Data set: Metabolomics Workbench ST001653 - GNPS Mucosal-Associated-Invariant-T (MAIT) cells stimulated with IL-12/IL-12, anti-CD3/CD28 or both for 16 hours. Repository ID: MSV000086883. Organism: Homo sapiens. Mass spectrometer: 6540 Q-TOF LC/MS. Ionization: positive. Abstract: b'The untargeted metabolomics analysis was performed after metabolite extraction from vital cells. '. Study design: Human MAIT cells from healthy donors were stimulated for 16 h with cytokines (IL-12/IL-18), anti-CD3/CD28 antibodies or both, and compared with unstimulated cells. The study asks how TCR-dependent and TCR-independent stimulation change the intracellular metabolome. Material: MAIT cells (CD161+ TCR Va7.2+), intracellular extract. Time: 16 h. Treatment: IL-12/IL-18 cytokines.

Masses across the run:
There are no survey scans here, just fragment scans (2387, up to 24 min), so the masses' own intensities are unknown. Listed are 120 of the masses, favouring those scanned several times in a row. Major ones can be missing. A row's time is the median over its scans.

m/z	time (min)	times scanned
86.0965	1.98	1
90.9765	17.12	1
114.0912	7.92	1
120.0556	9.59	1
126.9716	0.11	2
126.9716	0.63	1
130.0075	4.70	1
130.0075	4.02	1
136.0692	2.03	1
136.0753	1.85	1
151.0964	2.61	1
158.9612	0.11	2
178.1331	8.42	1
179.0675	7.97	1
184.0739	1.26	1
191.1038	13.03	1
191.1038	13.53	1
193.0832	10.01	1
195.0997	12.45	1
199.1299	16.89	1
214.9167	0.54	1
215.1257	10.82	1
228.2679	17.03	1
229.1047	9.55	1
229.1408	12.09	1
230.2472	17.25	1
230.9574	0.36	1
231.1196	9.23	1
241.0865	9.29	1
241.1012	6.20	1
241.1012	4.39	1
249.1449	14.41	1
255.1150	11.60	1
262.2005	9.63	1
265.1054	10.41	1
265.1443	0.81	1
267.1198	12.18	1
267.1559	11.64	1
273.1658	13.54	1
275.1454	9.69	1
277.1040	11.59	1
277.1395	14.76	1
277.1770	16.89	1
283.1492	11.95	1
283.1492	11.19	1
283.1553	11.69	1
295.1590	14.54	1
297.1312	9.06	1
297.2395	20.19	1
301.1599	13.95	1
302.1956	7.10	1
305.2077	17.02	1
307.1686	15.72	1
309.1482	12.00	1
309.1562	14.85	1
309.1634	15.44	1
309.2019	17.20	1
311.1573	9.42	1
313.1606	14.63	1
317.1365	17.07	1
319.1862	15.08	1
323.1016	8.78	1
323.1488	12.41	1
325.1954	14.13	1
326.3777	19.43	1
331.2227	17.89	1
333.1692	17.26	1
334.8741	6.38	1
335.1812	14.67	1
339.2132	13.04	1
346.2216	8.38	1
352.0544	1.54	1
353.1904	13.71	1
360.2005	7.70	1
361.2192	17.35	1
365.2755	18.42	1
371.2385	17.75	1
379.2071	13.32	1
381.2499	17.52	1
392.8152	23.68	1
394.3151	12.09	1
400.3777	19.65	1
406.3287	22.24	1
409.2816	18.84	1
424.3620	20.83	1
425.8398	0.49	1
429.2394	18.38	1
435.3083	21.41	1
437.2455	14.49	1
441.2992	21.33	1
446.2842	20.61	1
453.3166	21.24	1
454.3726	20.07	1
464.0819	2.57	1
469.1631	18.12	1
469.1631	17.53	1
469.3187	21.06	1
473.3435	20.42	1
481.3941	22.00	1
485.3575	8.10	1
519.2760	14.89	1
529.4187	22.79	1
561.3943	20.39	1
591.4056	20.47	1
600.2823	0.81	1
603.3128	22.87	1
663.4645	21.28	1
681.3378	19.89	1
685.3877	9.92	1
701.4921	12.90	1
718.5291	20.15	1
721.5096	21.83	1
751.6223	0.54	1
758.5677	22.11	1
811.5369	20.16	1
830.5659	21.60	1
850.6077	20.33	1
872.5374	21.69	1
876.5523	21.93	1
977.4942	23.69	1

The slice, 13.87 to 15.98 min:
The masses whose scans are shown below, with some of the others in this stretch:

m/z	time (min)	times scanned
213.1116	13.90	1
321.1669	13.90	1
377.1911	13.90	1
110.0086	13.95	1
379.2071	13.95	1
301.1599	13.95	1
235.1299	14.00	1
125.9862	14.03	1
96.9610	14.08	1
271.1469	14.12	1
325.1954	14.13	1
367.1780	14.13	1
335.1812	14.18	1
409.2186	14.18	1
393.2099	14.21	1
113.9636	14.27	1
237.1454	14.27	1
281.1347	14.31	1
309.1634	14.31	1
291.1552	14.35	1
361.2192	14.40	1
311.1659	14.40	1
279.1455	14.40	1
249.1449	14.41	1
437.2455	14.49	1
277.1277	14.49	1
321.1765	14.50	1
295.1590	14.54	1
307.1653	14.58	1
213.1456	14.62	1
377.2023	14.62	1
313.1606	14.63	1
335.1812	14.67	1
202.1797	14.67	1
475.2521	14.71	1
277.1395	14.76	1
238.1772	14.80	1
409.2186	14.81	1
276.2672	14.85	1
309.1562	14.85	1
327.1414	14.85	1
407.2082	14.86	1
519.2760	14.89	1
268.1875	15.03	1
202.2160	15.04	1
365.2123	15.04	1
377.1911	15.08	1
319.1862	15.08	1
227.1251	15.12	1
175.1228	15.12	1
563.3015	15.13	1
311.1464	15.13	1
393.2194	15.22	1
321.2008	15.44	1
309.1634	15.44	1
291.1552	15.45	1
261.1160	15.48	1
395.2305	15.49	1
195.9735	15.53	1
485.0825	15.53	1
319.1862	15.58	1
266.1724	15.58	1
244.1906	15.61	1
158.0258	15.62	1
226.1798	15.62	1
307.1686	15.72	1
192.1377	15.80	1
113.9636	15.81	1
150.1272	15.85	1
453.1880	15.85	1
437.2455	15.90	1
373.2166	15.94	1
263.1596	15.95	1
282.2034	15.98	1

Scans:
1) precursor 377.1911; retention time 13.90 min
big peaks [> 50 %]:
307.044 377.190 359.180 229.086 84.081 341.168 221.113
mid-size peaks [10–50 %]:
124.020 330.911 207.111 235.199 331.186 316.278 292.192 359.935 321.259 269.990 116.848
Mass differences fit H2O to 359.180, CH2O2 to 331.186. No confident formula. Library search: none.

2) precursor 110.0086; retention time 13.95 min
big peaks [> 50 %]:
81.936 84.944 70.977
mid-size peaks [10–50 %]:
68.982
Likely inorganic or metal-containing ion. (p = 0.65)

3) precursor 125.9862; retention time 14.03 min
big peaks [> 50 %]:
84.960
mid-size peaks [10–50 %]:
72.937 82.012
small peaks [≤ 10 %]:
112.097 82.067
Likely inorganic or metal-containing ion. (p = 0.65)

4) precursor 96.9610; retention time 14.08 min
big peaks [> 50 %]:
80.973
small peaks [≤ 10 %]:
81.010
Likely inorganic or metal-containing ion. This scan alone may not settle the call. (p = 0.77)

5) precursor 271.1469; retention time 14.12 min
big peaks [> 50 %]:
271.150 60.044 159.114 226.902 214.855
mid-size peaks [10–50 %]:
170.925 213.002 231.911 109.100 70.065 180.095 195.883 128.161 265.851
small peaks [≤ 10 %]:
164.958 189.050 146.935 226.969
No confident formula. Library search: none.

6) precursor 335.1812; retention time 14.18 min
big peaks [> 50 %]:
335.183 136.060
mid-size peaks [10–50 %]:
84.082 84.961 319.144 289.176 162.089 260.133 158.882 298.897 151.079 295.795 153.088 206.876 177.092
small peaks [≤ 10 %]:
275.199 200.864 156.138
Ion formula probably C15H31N2O2S2+. The call may need more than this one scan. Some main peaks are unassigned, so the spectrum may be mixed.

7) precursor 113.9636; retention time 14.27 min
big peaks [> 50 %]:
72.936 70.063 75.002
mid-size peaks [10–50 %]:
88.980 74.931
Likely inorganic or metal-containing ion. This scan alone may not settle the call. (p = 0.77)

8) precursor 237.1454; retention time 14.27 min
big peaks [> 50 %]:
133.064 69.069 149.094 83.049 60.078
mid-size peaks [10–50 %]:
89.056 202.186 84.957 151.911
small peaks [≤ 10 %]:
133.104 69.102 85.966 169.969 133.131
No confident formula. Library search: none.

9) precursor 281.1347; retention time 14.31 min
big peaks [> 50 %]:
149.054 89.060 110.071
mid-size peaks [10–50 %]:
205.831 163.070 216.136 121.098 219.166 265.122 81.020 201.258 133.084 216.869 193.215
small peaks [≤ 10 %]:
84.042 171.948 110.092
No confident formula. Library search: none.

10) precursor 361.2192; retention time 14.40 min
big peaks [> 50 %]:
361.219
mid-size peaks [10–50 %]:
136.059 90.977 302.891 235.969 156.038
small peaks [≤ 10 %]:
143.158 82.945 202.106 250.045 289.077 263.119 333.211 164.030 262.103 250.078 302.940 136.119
Ion formula probably C16H34NaO7+. Another ion of the same compound would help confirm this.

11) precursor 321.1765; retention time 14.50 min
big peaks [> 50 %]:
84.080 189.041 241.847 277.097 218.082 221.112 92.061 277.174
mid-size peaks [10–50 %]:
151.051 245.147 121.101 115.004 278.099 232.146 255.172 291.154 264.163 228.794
No confident formula. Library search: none.

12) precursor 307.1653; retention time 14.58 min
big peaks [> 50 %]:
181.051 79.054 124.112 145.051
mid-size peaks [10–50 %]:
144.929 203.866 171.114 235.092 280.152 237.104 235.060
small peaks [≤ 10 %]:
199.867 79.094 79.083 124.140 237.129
No confident formula. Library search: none.

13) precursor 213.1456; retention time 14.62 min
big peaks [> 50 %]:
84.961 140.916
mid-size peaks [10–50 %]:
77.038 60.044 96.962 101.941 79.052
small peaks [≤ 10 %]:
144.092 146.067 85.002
No confident formula. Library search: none.

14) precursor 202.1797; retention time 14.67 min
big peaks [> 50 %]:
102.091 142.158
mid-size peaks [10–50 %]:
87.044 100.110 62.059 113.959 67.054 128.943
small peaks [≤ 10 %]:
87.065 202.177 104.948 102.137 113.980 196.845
Composition C11H24NO2+; not identified further. (p = 0.97).
Peaks: m/z 67.054 C5H7+; m/z 87.044 C4H7O2+; m/z 102.091 C5H12NO+; m/z 142.158 C9H20N+ (loss of C2H4O2)
Possible structures for C11H23NO2 [M+H]+ (probability): 4-Hydroxy-1-(2-hydroxyethyl)-2,2,6,6-tetramethylpiperidine, CC1(C)CC(O)CC(C)(C)N1CCO, p=31%; something else, p=69%

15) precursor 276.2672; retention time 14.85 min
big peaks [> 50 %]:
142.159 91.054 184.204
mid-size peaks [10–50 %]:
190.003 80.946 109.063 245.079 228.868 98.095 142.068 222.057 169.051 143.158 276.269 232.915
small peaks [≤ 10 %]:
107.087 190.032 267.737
Ion formula probably C19H34N+. Some main peaks are unassigned, so the spectrum may be mixed.

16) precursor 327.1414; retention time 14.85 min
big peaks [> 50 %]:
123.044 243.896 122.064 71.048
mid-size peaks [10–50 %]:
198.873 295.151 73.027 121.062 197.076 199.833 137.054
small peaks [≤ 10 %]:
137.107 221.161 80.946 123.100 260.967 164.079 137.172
Ion formula probably C14H24NaO7+. The call may need more than this one scan.

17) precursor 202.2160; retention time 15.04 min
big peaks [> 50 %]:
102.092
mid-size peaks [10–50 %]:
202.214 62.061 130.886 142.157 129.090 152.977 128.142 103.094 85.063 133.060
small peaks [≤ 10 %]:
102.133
Composition C12H28NO+; not identified further.

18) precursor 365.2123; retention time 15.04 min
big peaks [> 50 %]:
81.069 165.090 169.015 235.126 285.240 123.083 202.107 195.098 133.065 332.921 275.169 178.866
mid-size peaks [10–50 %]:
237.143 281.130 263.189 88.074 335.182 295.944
No confident formula. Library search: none.

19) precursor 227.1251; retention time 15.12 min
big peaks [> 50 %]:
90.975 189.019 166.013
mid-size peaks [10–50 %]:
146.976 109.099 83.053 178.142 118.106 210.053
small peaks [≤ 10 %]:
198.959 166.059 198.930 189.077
Ion formula probably C10H20NaO4+. Another ion of the same compound would help confirm this. Some main peaks are unassigned, so the spectrum may be mixed.

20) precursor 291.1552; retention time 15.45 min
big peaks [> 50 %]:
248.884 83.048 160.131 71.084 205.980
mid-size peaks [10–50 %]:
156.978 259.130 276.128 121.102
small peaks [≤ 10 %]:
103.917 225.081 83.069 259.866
Mass differences fit CH4O to 259.130. No confident formula. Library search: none.

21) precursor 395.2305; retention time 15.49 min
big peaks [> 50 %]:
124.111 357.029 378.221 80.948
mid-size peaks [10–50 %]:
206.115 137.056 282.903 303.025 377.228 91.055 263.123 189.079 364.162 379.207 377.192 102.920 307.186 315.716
No confident formula. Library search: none.

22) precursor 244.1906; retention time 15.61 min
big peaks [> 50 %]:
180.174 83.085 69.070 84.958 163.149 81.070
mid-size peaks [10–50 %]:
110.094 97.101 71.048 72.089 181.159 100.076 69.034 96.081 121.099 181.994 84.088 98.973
Composition C13H26NO3+; not identified further. (p = 0.99).
Peaks: m/z 69.034 C4H5O+; m/z 69.070 C5H9+; m/z 81.070 C6H9+; m/z 83.085 C6H11+; m/z 96.081 C6H10N+; m/z 97.101 C7H13+; m/z 100.076 C5H10NO+; m/z 163.149 C12H19+; m/z 180.174 C12H22N+ (loss of CH2O2 + H2O); m/z 181.159 C12H21O+ (loss of CH5NO2)

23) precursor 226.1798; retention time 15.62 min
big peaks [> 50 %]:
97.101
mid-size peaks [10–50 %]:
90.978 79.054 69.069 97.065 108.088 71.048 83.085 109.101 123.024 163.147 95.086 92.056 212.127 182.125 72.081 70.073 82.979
Composition C13H24NO2+; not identified further. (p = 0.90).
Peaks: m/z 69.069 C5H9+; m/z 72.081 C4H10N+; m/z 79.054 C6H7+; m/z 83.085 C6H11+; m/z 95.086 C7H11+; m/z 97.065 C6H9O+; m/z 97.101 C7H13+; m/z 109.101 C8H13+; m/z 163.147 C12H19+ (loss of CH5NO2)

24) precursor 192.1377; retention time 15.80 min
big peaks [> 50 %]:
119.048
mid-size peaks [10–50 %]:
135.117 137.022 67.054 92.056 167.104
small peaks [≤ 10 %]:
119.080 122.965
Composition C12H18NO+; not identified further. (p = 0.92).
Peaks: m/z 67.054 C5H7+; m/z 119.048 C8H7O+ (loss of C4H11N); m/z 135.117 C10H15+ (loss of C2H3NO)

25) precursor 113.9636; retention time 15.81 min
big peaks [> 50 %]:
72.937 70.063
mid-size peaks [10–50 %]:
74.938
Likely inorganic or metal-containing ion. (p = 0.65)

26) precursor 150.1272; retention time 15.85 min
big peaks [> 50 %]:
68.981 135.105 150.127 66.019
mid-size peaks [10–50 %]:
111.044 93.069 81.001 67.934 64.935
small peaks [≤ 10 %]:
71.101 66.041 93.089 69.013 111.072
Ion formula probably C10H16N+. This scan alone may not settle the call. Some main peaks are unassigned, so the spectrum may be mixed.

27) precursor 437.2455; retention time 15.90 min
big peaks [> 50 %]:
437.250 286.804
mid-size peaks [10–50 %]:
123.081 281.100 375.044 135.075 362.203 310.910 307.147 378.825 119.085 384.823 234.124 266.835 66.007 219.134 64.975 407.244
No confident formula. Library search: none.

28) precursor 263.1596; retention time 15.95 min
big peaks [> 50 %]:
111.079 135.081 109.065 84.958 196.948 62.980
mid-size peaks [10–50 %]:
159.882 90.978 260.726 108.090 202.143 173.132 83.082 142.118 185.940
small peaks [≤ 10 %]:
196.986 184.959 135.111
No confident formula. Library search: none.

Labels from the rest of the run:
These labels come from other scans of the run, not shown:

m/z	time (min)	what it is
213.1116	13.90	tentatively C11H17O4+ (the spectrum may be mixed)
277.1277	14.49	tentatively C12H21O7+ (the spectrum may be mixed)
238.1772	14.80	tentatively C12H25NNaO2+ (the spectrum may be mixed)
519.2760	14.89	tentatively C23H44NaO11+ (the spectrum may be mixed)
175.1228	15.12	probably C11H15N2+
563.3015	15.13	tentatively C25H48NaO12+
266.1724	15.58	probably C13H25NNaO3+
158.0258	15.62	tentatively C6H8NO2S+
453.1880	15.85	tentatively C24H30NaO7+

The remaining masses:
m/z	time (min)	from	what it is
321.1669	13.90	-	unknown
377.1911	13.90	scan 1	unknown
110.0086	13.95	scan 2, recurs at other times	probably an inorganic or metal-containing ion (perhaps background, or a peak's tail)
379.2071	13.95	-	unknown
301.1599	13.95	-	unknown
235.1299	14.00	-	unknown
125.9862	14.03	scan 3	probably an inorganic or metal-containing ion
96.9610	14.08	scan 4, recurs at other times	probably an inorganic or metal-containing ion (perhaps background, or a peak's tail)
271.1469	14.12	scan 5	unknown
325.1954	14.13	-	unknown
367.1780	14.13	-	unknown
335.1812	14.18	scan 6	tentatively C15H31N2O2S2+ (the spectrum may be mixed)
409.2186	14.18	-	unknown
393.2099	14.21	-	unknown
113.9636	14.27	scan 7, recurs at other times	probably an inorganic or metal-containing ion (perhaps background, or a peak's tail)
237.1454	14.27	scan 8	unknown
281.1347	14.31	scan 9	unknown
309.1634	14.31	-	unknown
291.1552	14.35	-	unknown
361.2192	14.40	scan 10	tentatively C16H34NaO7+
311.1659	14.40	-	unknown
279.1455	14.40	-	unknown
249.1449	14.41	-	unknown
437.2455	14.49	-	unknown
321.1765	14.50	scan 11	unknown
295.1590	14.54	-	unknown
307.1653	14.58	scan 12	unknown
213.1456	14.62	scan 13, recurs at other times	unknown (perhaps background, or a peak's tail)
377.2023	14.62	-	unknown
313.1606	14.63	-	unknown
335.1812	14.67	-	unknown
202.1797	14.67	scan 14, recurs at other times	C11H24NO2+ (perhaps background, or a peak's tail)
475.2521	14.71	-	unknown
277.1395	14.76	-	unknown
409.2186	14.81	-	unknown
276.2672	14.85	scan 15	tentatively C19H34N+ (the spectrum may be mixed)
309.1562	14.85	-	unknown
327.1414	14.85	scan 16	tentatively C14H24NaO7+
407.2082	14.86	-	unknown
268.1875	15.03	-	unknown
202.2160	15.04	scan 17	probably C12H28NO+
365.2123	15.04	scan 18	unknown
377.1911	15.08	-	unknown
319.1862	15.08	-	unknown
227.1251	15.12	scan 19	tentatively C10H20NaO4+ (the spectrum may be mixed)
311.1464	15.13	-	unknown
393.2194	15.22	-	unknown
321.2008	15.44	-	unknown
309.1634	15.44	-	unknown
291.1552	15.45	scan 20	unknown
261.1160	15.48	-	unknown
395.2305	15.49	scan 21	unknown
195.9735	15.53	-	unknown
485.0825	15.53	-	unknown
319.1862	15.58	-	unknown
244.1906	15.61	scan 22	C13H26NO3+
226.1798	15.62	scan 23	C13H24NO2+
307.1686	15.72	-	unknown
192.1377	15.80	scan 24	C12H18NO+
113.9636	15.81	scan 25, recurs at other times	probably an inorganic or metal-containing ion (perhaps background, or a peak's tail)
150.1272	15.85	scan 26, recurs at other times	tentatively C10H16N+ (the spectrum may be mixed) (perhaps background, or a peak's tail)
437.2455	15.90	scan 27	unknown
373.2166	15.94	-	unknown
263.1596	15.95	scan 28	unknown
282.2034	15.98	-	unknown